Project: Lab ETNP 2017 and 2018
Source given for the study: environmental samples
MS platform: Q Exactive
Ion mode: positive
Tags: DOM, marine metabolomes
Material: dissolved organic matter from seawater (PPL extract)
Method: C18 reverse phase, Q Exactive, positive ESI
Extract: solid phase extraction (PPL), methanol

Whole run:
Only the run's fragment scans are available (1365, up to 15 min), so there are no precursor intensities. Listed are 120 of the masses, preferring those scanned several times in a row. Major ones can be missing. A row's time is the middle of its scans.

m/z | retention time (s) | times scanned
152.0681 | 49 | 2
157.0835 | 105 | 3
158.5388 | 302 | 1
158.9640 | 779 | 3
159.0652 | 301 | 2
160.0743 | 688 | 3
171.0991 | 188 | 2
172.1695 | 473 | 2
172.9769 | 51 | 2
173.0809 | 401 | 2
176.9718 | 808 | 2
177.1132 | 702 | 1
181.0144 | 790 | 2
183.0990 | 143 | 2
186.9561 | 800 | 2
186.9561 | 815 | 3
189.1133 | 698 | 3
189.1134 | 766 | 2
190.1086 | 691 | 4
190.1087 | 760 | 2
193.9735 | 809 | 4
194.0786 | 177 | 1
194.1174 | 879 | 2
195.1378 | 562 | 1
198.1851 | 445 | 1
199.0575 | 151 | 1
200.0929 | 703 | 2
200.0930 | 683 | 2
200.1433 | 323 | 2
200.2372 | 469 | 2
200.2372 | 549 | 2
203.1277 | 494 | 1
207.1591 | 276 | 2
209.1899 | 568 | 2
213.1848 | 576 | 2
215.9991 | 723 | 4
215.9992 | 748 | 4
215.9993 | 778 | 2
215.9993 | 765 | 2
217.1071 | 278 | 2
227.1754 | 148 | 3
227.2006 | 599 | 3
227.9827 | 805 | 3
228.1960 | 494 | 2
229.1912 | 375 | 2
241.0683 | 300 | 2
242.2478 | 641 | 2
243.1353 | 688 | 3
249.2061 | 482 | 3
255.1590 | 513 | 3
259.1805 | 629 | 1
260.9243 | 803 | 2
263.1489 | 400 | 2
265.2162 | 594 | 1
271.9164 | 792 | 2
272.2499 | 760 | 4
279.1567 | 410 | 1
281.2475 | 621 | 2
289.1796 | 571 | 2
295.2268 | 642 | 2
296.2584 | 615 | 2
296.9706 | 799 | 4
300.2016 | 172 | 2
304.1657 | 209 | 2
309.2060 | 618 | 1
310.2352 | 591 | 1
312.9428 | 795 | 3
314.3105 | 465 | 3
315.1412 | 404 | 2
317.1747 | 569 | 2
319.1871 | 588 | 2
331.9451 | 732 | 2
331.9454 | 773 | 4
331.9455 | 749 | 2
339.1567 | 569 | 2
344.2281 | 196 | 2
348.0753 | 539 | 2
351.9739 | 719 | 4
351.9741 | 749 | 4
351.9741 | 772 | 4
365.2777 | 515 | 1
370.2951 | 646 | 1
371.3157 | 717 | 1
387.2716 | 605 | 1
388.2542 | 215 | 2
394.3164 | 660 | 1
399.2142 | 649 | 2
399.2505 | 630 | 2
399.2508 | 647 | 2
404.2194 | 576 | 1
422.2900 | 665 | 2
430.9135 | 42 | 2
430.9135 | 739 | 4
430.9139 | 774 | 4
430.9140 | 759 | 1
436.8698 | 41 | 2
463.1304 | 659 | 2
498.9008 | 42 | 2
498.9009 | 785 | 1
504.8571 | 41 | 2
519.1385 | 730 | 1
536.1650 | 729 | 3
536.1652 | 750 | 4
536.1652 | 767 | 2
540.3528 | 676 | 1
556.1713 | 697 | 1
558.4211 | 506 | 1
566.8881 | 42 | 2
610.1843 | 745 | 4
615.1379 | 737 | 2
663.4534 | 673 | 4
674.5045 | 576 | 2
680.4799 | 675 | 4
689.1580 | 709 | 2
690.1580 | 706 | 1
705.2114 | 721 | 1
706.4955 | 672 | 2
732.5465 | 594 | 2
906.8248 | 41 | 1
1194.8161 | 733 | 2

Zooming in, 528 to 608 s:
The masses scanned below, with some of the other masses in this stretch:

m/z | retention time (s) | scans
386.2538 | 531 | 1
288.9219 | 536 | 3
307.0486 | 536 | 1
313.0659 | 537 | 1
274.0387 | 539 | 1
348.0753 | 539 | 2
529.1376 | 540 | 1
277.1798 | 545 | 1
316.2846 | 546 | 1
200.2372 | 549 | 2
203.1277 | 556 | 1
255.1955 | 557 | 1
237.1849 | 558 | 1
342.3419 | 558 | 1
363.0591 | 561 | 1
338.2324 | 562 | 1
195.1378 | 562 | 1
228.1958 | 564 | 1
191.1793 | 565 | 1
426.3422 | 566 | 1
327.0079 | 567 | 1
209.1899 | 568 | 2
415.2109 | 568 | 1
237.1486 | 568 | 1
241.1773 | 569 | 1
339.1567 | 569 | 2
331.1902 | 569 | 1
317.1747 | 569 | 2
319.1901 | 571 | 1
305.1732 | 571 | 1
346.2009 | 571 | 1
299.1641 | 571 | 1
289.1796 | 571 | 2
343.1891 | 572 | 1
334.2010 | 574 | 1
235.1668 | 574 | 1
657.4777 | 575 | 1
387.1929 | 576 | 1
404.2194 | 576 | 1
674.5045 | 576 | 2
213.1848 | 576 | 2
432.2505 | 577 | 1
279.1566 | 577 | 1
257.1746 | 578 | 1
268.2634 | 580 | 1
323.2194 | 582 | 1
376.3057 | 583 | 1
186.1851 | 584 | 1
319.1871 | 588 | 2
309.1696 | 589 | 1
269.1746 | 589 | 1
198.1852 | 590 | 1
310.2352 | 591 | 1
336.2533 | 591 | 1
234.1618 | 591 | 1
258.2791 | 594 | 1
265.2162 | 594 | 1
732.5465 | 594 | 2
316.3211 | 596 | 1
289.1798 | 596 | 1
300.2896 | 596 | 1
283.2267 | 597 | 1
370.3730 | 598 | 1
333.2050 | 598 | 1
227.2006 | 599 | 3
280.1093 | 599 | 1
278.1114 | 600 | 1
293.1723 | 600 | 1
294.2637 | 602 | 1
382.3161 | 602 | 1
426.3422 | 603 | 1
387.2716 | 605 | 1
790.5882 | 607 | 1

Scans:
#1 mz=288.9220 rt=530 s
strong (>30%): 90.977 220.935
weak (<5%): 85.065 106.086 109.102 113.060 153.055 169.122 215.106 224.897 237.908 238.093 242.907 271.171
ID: Reads as inorganic or metal-containing ion. A better scan would help confirm this. Estimated probability 0.78.

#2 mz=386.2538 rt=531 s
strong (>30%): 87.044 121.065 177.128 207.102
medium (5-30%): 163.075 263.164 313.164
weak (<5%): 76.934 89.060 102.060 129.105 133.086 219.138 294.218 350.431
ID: [M+NH4]+ of C20H32O6, probably Cc1cc(CCC(=O)OCCOCCOCCO)cc(C(C)(C)C)c1O. Estimated probability 0.80. Likely class: Benzene and substituted derivatives.
Candidates for C20H32O6 [M+NH4]+, with the chance of each:
Cc1cc(CCC(=O)OCCOCCOCCO)cc(C(C)(C)C)c1O: 0.80
other: 0.20
Annotated peaks:
313.164 C16H25O6+ from *c1cc(CCC(=O)OCCOCCOCCO)cc(C)c1O
207.102 C12H15O3+
177.128 C12H17O+ from *Cc1cc(C)c(O)c(C(C)(C)C)c1
163.075 C10H11O2+
133.086 C6H13O3+ from *CCOCCOCCO
121.065 C8H9O+
87.044 C4H7O2+

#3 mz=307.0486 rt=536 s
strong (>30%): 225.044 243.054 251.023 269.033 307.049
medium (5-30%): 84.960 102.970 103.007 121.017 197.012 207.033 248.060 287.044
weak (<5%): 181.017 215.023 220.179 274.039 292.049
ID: Reads as metal adduct ion. Estimated probability 0.87.

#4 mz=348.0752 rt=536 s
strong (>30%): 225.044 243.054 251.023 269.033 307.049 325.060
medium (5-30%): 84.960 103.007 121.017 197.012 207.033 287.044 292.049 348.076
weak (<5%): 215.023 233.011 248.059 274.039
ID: Reads as metal adduct ion. Estimated probability 0.64.

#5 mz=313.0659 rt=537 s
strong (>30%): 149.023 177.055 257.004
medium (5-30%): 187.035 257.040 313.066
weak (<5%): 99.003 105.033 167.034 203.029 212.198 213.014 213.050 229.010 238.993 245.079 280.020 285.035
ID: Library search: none. Ranked ion formulas (unconfirmed): C12H13N2O8+, score 0.18. Losses from the precursor: C4H8 to 257.004.

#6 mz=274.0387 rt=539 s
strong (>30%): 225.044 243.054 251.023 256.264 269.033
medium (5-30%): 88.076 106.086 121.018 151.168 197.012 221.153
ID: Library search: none. No confident formula. Fragments with one fitting formula: 88.076 C4H10NO+.

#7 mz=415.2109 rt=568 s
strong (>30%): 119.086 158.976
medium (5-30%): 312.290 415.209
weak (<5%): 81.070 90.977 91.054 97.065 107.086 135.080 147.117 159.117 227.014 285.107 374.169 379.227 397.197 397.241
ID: The ion is C24H31O6+. A better scan would help confirm this. Estimated probability 0.98.
Candidates, with the chance of each:
CC1=C2CC(=O)OC(C)(C)C2=CCC2(C)C3=C(COC3=O)C(C)(C(=O)C(C)O)CC12 as [M+H]+: 0.06
Chrolactomycin, C=C1C(=O)C2(OC)C(=O)OC34CC(C)C(C(=O)O)=CC3CCCC(C)CC(C)C1OC24 as [M+H-H2O]+: 0.04
Austinoneol, C=C1C2(C)CC3=C(C)C4(C=CC(=O)OC4(C)C)CCC3(C)C1(C(=O)OC)C(=O)C2O as [M+H]+: 0.04
other: 0.86
Annotated peaks:
415.209 C24H31O6+ (precursor)
119.086 C9H11+

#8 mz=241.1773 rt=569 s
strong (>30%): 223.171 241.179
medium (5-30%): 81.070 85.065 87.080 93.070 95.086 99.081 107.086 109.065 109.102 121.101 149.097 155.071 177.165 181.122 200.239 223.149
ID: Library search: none. No confident formula. Fragments with one fitting formula: 87.080 C5H11O+.

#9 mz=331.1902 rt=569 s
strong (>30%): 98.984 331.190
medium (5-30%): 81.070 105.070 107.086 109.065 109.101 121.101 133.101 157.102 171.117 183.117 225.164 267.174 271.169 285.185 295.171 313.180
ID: The ion is C20H27O4+. Estimated probability 0.99.
Annotated peaks:
331.190 C20H27O4+ (precursor)
313.180 C20H25O3+ (loss of H2O)
285.185 C19H25O2+ (loss of CH2O2)
271.169 C18H23O2+ (loss of C2H4O2)
267.174 C19H23O+ (loss of CH2O2 + H2O)
225.164 C17H21+
183.117 C14H15+
171.117 C13H15+
157.102 C12H13+
133.101 C10H13+
121.101 C9H13+
109.101 C8H13+
109.065 C7H9O+
107.086 C8H11+
105.070 C8H9+
81.070 C6H9+

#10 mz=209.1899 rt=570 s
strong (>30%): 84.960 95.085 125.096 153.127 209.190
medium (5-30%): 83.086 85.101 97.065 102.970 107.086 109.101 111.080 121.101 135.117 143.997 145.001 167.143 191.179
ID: The ion is C14H25O+. Estimated probability 1.00.
Annotated peaks:
209.190 C14H25O+ (precursor)
191.179 C14H23+ (loss of H2O)
167.143 C11H19O+ (loss of C3H6)
153.127 C10H17O+ (loss of C4H8)
135.117 C10H15+ (loss of C4H10O)
125.096 C8H13O+ (loss of C6H12)
121.101 C9H13+ (loss of C5H12O)
111.080 C7H11O+ (loss of C7H14)
109.101 C8H13+
107.086 C8H11+
97.065 C6H9O+
95.085 C7H11+
85.101 C6H13+
83.086 C6H11+

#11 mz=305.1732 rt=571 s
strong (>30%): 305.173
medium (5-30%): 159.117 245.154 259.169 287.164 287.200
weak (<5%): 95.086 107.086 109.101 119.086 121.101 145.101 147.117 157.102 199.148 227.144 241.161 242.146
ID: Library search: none. No confident formula. Fragments with one fitting formula: 159.117 C12H15+, 157.102 C12H13+, 147.117 C11H15+, 145.101 C11H13+, 121.101 C9H13+, 119.086 C9H11+, 109.101 C8H13+, 107.086 C8H11+, 95.086 C7H11+.

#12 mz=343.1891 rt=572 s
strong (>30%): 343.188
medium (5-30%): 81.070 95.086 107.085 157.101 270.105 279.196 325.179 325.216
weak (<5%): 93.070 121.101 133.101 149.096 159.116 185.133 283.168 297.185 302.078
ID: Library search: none. No confident formula. Losses from the precursor: H2O to 325.179, C2H4O2 to 283.168. Fragments with one fitting formula: 157.101 C12H13+, 149.096 C10H13O+, 133.101 C10H13+, 121.101 C9H13+, 107.085 C8H11+, 95.086 C7H11+, 93.070 C7H9+, 81.070 C6H9+.

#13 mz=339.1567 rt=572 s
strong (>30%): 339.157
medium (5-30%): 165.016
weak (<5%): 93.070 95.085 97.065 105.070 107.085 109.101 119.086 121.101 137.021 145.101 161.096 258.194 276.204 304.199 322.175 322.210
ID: Tentative composition C19H24NaO4+. This ion alone may not settle the call. Estimated probability 0.50.
Annotated peaks:
339.157 C19H24NaO4+ (precursor)
165.016 C6H6NaO4+
161.096 C11H13O+
145.101 C11H13+
137.021 C5H6NaO3+
121.101 C9H13+
119.086 C9H11+
109.101 C8H13+
107.085 C8H11+
105.070 C8H9+
97.065 C6H9O+
95.085 C7H11+
93.070 C7H9+

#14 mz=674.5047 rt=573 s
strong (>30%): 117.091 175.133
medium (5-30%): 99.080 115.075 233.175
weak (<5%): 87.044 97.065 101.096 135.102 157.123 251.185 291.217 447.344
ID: [M+NH4]+ of C33H68O12, probably PPG (11), CC(O)COC(C)COC(C)COC(C)COC(C)COC(C)COC(C)COC(C)COC(C)COC(C)COC(C)CO. Estimated probability 0.71. Likely class: Organooxygen compounds.
Candidates for C33H68O12 [M+NH4]+, with the chance of each:
PPG (11), CC(O)COC(C)COC(C)COC(C)COC(C)COC(C)COC(C)COC(C)COC(C)COC(C)COC(C)CO: 0.71
other: 0.29
Annotated peaks:
233.175 C12H25O4+
175.133 C9H19O3+
117.091 C6H13O2+
115.075 C6H11O2+
101.096 C6H13O+
99.080 C6H11O+

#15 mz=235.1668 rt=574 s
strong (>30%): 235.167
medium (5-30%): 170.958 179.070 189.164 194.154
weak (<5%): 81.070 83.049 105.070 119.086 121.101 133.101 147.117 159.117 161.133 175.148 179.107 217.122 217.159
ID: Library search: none. No confident formula. Fragments with one fitting formula: 161.133 C12H17+, 159.117 C12H15+, 83.049 C5H7O+, 81.070 C6H9+.

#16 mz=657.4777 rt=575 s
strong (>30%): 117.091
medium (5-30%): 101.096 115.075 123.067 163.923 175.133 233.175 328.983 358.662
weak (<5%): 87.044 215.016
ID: Appears at about the same time as scan 14, and together they fit one molecule, C33H68O12, as [M+NH4]+ there and [M+H]+ here. [M+H]+ of C33H68O12, probably PPG (11), CC(O)COC(C)COC(C)COC(C)COC(C)COC(C)COC(C)COC(C)COC(C)COC(C)COC(C)CO. Estimated probability 0.87. Likely class: Organooxygen compounds.
Candidates for C33H68O12 [M+H]+, with the chance of each:
PPG (11), CC(O)COC(C)COC(C)COC(C)COC(C)COC(C)COC(C)COC(C)COC(C)COC(C)COC(C)CO: 0.87
other: 0.13
Annotated peaks:
233.175 C12H25O4+
175.133 C9H19O3+
117.091 C6H13O2+
115.075 C6H11O2+
101.096 C6H13O+
87.044 C4H7O2+

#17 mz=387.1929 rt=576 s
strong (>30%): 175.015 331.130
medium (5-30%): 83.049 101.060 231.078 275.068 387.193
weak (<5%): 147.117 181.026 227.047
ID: Tentative composition C21H27N2O5+. A better scan would help confirm this.

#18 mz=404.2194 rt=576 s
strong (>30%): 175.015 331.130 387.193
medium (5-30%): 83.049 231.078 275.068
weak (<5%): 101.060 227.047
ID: Reads as metal adduct ion. Estimated probability 0.57.

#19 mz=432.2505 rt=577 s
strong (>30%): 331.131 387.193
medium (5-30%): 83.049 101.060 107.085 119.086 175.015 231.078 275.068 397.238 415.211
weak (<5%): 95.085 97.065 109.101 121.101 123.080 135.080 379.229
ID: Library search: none. Ranked ion formulas (unconfirmed): C21H39NO6P+, score 0.30. Losses from the precursor: C2H7N to 387.193. Fragments with one fitting formula: 119.086 C9H11+, 107.085 C8H11+, 101.060 C5H9O2+, 83.049 C5H7O+.

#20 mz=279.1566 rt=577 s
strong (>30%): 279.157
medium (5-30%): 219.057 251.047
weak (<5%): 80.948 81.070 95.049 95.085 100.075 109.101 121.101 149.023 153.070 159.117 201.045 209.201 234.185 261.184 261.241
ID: Tentative composition C14H24NaO4+.

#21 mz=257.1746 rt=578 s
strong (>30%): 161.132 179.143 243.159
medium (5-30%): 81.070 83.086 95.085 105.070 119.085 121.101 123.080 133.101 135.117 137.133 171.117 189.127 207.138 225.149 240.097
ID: A weak lead: FA 13:2;O2 methyl ester, C14H24O4, [M+H]+. Estimated probability 0.56.
Annotated peaks:
243.159 C13H23O4+ (loss of CH2)
225.149 C13H21O3+ (loss of CH4O)
207.138 C13H19O2+
189.127 C13H17O+
179.143 C12H19O+ (loss of C2H6O3)
171.117 C13H15+
161.132 C12H17+
137.133 C10H17+
135.117 C10H15+
133.101 C10H13+
123.080 C8H11O+
121.101 C9H13+
119.085 C9H11+
105.070 C8H9+
95.085 C7H11+
83.086 C6H11+
81.070 C6H9+

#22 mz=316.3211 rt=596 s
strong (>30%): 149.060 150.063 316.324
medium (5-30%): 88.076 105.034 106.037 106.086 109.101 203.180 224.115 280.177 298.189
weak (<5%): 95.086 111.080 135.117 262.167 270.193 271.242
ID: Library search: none. No confident formula. Fragments with one fitting formula: 109.101 C8H13+, 106.086 C4H12NO2+, 88.076 C4H10NO+.

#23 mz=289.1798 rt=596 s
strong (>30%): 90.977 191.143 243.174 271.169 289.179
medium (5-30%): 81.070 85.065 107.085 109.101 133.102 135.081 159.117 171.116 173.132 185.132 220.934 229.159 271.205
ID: Ion C18H25O3+, likely [M+H]+ of C18H24O3; structure open. Estimated probability 0.79.
Candidates for C18H24O3 [M+H]+, with the chance of each:
Hynapene B, CC1=C(C=CC=CC(=O)O)C2C(C)CC(C)CC2CC1=O: 0.45
CC(=O)C=CC=C(C)C=CC1=C(C)C(=O)C(O)CC1(C)C: 0.20
Hynapene C, CC1CC(C)C2C(=O)C(C)(C=CC=CC(=O)O)C=CC2C1: 0.07
CC(C=CC1=C(O)CCCC1C)=CC=CC(C)=CC(=O)O: 0.03
other: 0.25
Annotated peaks:
289.179 C18H25O3+ (precursor)
271.169 C18H23O2+ (loss of H2O)
243.174 C17H23O+ (loss of CH2O2)
229.159 C16H21O+ (loss of C2H4O2)
191.143 C13H19O+ (loss of C5H6O2)
185.132 C14H17+
173.132 C13H17+
171.116 C13H15+
159.117 C12H15+
135.081 C9H11O+
133.102 C10H13+
109.101 C8H13+
107.085 C8H11+
85.065 C5H9O+
81.070 C6H9+

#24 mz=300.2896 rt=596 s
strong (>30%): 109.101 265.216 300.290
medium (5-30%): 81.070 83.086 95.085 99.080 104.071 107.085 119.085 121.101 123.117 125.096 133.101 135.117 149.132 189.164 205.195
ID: Ion C18H38NO2+, likely [M+H]+ of C18H37NO2; structure open. Estimated probability 0.74.
Annotated peaks:
300.290 C18H38NO2+ (precursor)
205.195 C15H25+
149.132 C11H17+
135.117 C10H15+
133.101 C10H13+
125.096 C8H13O+
123.117 C9H15+
121.101 C9H13+
119.085 C9H11+
109.101 C8H13+
107.085 C8H11+
104.071 C4H10NO2+
99.080 C6H11O+
95.085 C7H11+
83.086 C6H11+
81.070 C6H9+

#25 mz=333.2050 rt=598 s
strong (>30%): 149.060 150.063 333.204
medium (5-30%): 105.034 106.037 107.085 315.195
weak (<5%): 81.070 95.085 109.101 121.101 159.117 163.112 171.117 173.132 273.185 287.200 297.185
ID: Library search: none. No confident formula. Losses from the precursor: H2O to 315.195. Fragments with one fitting formula: 107.085 C8H11+.

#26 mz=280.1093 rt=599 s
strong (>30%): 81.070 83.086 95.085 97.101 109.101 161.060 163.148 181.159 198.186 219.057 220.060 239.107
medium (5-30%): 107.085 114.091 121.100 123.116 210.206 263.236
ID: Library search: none. No confident formula. Fragments with one fitting formula: 163.148 C12H19+, 109.101 C8H13+, 97.101 C7H13+, 95.085 C7H11+, 83.086 C6H11+, 81.070 C6H9+.

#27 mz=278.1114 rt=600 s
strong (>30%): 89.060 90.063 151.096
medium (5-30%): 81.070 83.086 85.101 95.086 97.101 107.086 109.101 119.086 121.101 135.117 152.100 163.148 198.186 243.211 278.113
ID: Tentative composition C12H25BrNO+. A better scan would help confirm this.

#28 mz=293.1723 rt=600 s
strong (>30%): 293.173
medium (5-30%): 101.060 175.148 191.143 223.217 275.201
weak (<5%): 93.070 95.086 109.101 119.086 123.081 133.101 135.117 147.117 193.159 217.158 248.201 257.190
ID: Ion C15H26NaO4+, likely [M+Na]+ of C15H26O4; structure open. Estimated probability 0.86.
Annotated peaks:
293.173 C15H26NaO4+ (precursor)
217.158 C15H21O+
193.159 C13H21O+
191.143 C13H19O+
175.148 C13H19+
147.117 C11H15+
135.117 C10H15+
133.101 C10H13+
123.081 C8H11O+
119.086 C9H11+
109.101 C8H13+
101.060 C5H9O2+
95.086 C7H11+
93.070 C7H9+

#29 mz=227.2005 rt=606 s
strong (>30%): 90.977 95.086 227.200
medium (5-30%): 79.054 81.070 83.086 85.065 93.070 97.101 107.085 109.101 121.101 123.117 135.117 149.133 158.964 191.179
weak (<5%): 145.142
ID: Ion C14H27O2+, likely [M+H]+ of C14H26O2; structure open.

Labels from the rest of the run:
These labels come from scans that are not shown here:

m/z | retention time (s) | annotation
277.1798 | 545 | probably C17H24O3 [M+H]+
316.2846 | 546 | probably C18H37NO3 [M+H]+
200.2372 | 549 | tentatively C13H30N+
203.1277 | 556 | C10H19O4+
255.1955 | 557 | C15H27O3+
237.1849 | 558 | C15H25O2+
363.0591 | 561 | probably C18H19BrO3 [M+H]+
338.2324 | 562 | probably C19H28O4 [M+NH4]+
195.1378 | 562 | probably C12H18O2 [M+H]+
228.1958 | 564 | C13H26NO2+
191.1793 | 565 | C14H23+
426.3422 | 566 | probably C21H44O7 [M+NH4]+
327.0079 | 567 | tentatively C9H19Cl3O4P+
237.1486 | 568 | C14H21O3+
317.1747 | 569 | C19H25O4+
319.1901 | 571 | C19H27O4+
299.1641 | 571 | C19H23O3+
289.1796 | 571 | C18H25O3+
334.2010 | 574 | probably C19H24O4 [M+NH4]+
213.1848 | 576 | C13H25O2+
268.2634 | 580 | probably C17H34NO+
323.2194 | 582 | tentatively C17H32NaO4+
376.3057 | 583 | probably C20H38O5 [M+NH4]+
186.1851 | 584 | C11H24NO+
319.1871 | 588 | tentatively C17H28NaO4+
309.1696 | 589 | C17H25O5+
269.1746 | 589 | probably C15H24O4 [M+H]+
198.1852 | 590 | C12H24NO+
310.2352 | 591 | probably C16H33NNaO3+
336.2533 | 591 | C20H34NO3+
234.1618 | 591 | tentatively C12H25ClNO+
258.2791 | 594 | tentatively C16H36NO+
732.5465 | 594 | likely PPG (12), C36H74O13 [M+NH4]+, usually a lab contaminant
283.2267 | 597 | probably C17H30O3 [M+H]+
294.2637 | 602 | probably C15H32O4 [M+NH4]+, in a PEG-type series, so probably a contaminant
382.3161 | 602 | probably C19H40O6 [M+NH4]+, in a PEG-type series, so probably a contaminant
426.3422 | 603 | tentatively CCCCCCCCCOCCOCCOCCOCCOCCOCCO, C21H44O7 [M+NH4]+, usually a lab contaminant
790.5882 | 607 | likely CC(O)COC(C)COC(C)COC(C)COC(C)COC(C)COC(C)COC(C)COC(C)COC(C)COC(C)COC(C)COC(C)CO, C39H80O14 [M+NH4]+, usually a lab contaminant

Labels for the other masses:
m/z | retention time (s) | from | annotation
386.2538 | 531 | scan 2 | likely Cc1cc(CCC(=O)OCCOCCOCCO)cc(C(C)(C)C)c1O, C20H32O6 [M+NH4]+, usually a lab contaminant
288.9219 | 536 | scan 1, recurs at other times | probably an inorganic or metal-containing ion (perhaps background, or a peak's tail)
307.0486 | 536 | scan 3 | probably a metal adduct ion
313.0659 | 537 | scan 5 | no label
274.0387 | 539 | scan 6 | no label
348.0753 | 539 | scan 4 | probably a metal adduct ion
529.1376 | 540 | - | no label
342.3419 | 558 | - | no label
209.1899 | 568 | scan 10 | C14H25O+
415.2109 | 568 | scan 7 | probably C24H31O6+
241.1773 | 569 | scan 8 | no label
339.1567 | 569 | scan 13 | tentatively C19H24NaO4+
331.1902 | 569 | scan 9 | C20H27O4+
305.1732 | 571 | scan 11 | no label
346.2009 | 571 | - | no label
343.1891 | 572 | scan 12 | no label
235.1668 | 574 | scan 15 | no label
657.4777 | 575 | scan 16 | likely PPG (11), C33H68O12 [M+H]+, usually a lab contaminant
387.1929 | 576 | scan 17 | tentatively C21H27N2O5+
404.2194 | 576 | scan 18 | probably a metal adduct ion
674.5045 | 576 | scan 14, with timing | probably [M+NH4]+ of the molecule that gives 657.4777 (likely PPG (11)), usually a lab contaminant
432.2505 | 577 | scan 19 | no label
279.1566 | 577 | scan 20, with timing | probably [M+Na]+ of the molecule that gives 257.1746 (tentatively FA 13:2;O2 methyl ester)
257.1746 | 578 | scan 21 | tentatively FA 13:2;O2 methyl ester, C14H24O4 [M+H]+
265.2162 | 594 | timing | probably [M+H-H2O]+ of the molecule that gives 283.2267 (C17H30O3)
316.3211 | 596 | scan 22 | no label
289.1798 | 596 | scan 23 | probably C18H24O3 [M+H]+
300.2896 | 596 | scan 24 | probably C18H37NO2 [M+H]+
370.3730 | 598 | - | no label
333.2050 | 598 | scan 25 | no label
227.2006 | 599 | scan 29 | probably C14H26O2 [M+H]+
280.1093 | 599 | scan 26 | no label
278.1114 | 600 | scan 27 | tentatively C12H25BrNO+
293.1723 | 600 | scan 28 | probably C15H26O4 [M+Na]+
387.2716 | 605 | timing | probably [M+Na]+ of the molecule that gives 382.3161 (C19H40O6), in a PEG-type series, so probably a contaminant

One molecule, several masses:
- At 575 s, 2 masses probably come from one molecule, likely PPG (11) (C33H68O12), usually a lab contaminant: 657.4777 [M+H]+ and 674.5045 [M+NH4]+.
- At 578 s, 2 masses probably come from one molecule, tentatively FA 13:2;O2 methyl ester (C14H24O4): 257.1746 [M+H]+ and 279.1566 [M+Na]+.
- At 597 s, 2 masses probably come from one molecule, C17H30O3: 283.2267 [M+H]+ and 265.2162 [M+H-H2O]+.
- At 602 s, 2 masses probably come from one molecule, C19H40O6, in a PEG-type series, so probably a contaminant: 382.3161 [M+NH4]+ and 387.2716 [M+Na]+.